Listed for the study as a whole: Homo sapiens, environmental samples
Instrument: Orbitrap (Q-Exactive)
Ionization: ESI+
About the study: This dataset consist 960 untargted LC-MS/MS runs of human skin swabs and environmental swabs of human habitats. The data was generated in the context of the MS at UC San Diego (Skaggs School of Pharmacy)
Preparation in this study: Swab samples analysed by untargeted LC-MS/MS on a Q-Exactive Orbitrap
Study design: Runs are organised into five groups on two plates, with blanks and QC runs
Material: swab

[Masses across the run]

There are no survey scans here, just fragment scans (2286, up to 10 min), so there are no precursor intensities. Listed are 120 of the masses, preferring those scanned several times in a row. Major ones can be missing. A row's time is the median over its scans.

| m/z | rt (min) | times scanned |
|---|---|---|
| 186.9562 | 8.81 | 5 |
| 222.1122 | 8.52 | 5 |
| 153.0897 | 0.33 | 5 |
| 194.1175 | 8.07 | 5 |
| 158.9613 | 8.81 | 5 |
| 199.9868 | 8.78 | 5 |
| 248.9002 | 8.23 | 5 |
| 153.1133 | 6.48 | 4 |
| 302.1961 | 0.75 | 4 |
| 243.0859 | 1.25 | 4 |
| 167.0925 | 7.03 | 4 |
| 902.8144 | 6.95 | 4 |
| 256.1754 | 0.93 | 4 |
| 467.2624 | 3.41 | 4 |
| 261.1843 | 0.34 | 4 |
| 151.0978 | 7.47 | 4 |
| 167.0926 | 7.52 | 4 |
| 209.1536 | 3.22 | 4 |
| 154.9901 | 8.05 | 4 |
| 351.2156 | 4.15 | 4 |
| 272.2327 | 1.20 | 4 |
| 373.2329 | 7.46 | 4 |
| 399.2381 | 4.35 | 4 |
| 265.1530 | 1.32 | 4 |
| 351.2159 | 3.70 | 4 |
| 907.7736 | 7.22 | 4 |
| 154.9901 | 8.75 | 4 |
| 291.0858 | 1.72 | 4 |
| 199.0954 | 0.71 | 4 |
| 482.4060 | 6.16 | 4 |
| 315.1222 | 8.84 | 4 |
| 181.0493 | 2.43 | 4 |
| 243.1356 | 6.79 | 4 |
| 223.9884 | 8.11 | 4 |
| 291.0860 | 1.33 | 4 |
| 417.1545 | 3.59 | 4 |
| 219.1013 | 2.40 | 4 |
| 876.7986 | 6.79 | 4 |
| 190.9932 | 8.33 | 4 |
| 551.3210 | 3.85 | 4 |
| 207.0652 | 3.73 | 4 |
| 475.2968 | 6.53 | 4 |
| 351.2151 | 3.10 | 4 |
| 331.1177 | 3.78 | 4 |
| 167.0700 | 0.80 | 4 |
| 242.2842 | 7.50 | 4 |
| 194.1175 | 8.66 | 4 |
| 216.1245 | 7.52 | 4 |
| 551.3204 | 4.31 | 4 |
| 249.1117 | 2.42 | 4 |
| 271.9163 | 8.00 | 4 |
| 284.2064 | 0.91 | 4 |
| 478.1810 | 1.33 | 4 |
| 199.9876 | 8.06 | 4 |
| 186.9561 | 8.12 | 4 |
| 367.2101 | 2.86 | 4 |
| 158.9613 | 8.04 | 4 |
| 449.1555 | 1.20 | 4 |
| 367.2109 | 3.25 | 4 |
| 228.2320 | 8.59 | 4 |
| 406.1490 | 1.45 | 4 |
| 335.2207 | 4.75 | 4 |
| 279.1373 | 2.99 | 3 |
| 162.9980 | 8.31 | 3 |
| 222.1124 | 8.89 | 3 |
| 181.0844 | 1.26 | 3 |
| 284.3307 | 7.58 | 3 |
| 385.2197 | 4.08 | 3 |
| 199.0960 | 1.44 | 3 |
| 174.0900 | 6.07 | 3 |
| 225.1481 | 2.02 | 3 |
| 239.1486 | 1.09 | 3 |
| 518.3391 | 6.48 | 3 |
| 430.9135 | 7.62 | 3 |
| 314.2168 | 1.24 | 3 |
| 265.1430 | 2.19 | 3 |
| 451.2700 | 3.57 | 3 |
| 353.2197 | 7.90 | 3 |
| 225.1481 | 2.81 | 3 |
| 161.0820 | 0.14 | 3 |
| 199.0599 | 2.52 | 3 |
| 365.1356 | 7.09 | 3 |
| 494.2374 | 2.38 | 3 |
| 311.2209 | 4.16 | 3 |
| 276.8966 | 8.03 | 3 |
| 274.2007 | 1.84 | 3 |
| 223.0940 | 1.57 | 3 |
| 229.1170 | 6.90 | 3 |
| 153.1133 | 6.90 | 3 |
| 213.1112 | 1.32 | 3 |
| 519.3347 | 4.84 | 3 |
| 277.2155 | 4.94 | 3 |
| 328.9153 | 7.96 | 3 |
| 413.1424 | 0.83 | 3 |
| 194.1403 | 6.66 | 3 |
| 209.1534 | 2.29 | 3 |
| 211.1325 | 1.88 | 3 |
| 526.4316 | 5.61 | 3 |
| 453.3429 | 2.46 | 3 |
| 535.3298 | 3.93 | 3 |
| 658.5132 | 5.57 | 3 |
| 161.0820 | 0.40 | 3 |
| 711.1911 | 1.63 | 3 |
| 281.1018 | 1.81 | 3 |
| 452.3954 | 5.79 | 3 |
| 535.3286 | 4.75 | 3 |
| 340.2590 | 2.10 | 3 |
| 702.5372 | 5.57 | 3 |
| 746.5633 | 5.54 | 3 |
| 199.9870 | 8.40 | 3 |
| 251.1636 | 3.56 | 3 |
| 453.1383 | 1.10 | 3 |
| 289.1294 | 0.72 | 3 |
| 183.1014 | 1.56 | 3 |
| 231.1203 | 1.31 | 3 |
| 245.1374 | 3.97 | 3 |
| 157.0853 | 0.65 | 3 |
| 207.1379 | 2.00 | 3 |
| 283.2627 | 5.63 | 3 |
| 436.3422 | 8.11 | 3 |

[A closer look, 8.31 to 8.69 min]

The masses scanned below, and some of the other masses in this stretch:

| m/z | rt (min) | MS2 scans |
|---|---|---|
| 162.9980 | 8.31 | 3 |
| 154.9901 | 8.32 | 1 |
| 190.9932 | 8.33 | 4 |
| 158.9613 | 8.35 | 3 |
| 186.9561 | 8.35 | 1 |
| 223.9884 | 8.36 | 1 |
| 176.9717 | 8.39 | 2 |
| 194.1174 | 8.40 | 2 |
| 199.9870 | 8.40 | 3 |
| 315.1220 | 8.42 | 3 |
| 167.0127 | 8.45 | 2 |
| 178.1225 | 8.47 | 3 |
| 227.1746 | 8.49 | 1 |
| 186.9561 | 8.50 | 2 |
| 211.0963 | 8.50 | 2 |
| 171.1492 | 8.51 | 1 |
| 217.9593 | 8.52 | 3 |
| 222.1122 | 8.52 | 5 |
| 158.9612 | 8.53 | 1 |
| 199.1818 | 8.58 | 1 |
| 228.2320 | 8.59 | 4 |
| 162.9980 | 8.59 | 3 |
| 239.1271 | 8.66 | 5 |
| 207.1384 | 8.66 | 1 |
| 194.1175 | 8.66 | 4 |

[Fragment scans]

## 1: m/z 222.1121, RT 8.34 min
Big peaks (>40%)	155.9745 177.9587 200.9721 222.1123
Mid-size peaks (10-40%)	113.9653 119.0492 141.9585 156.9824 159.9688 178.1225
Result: Best ion formula, uncertain: C12H16NO3+. This scan alone may not settle the call. Much of the strong signal is not assigned to this ion.

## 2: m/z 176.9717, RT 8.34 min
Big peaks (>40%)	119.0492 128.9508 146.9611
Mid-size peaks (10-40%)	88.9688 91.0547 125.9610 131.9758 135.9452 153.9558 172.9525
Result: Likely inorganic or metal-containing ion.

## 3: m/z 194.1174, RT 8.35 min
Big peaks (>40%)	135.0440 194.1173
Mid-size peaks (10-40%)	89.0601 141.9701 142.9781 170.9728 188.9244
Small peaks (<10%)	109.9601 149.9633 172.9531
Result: The ion is C11H16NO2+.

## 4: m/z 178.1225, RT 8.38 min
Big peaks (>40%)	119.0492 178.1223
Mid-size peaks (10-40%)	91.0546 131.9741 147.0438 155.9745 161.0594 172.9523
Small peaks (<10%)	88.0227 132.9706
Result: Best ion formula, uncertain: C11H16NO+.

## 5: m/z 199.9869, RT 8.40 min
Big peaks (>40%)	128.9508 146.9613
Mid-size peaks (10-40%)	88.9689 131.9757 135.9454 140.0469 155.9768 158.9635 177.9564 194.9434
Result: Likely inorganic or metal-containing ion.

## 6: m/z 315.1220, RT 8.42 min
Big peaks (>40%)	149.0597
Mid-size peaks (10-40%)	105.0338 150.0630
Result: Likely Diethylene glycol dibenzoate, O=C(OCCOCCOC(=O)c1ccccc1)c1ccccc1 or a close isomer (C18H18O5, [M+H]+).
Fragment ions: m/z 105.0338 C7H5O+; m/z 149.0597 C9H9O2+
Ranked candidates for C18H18O5 [M+H]+: Diethylene glycol dibenzoate, O=C(OCCOCCOC(=O)c1ccccc1)c1ccccc1: 42%; none of these: 58%

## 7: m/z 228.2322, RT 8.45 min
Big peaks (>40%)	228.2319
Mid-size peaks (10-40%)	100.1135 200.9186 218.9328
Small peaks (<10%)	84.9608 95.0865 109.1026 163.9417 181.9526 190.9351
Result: Likely inorganic or metal-containing ion. This scan alone may not settle the call.

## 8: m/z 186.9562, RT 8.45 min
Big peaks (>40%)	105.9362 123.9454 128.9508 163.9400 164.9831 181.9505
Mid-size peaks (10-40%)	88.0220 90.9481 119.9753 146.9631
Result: Likely inorganic or metal-containing ion.

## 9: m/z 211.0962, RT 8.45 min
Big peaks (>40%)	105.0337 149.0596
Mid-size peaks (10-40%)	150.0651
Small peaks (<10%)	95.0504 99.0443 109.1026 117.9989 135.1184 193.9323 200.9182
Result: Tentatively 2-(2-Hydroxyethoxy)ethyl benzoate, O=C(OCCOCCO)c1ccccc1 (C11H14O4, [M+H]+). Likely class: Benzene and substituted derivatives.
Fragment ions: m/z 99.0443 C5H7O2+; m/z 105.0337 C7H5O+; m/z 149.0596 C9H9O2+ (loss of C2H6O2)
Ranked candidates for C11H14O4 [M+H]+: 2-(2-Hydroxyethoxy)ethyl benzoate, O=C(OCCOCCO)c1ccccc1: 54%; none of these: 46%

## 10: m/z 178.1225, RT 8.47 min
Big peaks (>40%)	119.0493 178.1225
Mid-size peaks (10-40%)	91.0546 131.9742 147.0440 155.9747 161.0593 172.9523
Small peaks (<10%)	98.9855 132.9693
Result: Best ion formula, uncertain: C11H16NO+.

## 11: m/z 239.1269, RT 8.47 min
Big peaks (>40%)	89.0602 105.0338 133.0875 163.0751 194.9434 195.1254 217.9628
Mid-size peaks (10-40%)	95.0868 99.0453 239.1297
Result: By mass alone: 89.0602 C4H9O2+. Often a marker: 89.0602 (polyethylene glycol unit); isomers are possible. Formula candidates: C13H19O4+, score 0.50. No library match.

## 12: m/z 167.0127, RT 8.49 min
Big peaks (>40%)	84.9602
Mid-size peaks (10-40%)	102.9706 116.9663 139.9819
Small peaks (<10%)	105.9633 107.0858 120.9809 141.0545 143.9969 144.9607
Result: Likely inorganic or metal-containing ion.

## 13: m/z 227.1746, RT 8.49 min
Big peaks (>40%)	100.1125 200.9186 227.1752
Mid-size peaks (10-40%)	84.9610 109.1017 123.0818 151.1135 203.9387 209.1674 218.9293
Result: C12H23N2O2+; most likely C12H22N2O2 as [M+H]+. No structure assigned.

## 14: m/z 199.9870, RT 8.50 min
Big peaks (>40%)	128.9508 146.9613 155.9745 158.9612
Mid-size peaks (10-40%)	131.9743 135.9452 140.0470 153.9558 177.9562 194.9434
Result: Likely inorganic or metal-containing ion.

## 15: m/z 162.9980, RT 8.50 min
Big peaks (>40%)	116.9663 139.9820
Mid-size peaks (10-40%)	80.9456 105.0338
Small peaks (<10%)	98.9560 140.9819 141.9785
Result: Likely inorganic or metal-containing ion.

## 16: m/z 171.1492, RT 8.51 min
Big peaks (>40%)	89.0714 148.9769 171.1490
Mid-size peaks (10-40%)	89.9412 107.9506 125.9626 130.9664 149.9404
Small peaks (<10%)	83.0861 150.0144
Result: Best ion formula, uncertain: C9H19N2O+. This scan alone may not settle the call. Much of the strong signal is not assigned to this ion.

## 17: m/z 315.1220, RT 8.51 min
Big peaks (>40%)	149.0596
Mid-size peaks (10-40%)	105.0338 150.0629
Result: Likely Diethylene glycol dibenzoate, O=C(OCCOCCOC(=O)c1ccccc1)c1ccccc1 or a close isomer (C18H18O5, [M+H]+).
Fragment ions: m/z 105.0338 C7H5O+; m/z 149.0596 C9H9O2+
Ranked candidates for C18H18O5 [M+H]+: Diethylene glycol dibenzoate, O=C(OCCOCCOC(=O)c1ccccc1)c1ccccc1: 42%; none of these: 58%

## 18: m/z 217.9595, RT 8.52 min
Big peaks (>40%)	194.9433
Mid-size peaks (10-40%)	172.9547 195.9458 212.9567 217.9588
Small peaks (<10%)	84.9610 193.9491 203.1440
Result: Likely inorganic or metal-containing ion.

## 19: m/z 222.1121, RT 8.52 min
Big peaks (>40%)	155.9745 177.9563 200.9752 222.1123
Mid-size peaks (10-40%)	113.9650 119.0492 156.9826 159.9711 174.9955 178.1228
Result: Best ion formula, uncertain: C12H16NO3+. This scan alone may not settle the call. Much of the strong signal is not assigned to this ion.

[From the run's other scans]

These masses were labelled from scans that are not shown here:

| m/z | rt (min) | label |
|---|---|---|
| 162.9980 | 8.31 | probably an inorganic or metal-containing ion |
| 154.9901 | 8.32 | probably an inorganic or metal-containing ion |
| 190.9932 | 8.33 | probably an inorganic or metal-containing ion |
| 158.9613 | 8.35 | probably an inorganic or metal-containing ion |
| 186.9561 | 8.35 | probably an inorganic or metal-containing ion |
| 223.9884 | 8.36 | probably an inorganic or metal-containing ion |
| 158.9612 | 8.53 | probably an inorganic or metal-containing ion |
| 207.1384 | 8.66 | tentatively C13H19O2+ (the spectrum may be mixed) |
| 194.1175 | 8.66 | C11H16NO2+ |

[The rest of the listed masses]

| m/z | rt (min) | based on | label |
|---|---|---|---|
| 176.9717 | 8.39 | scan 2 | probably an inorganic or metal-containing ion |
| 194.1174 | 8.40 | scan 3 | probably C11H16NO2+ |
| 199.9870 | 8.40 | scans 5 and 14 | probably an inorganic or metal-containing ion |
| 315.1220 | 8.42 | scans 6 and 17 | likely Diethylene glycol dibenzoate or an isomer, C18H18O5 [M+H]+, usually a lab contaminant |
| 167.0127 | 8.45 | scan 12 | probably an inorganic or metal-containing ion |
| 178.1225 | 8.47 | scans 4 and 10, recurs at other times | tentatively C11H16NO+ (perhaps background, or a peak's tail) |
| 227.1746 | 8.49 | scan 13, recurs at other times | probably C12H22N2O2 [M+H]+ (perhaps background, or a peak's tail) |
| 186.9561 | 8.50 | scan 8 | probably an inorganic or metal-containing ion |
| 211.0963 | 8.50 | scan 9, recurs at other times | tentatively 2-(2-Hydroxyethoxy)ethyl benzoate, C11H14O4 [M+H]+, usually a lab contaminant (perhaps background, or a peak's tail) |
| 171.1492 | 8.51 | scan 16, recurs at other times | tentatively C9H19N2O+ (the spectrum may be mixed) (perhaps background, or a peak's tail) |
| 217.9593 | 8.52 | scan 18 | probably an inorganic or metal-containing ion |
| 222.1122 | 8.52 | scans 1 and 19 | tentatively C12H16NO3+ (the spectrum may be mixed) |
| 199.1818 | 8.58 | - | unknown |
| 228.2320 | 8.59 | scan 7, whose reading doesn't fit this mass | unknown |
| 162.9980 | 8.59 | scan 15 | probably an inorganic or metal-containing ion |
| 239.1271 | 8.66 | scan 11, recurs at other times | unknown (perhaps background, or a peak's tail) |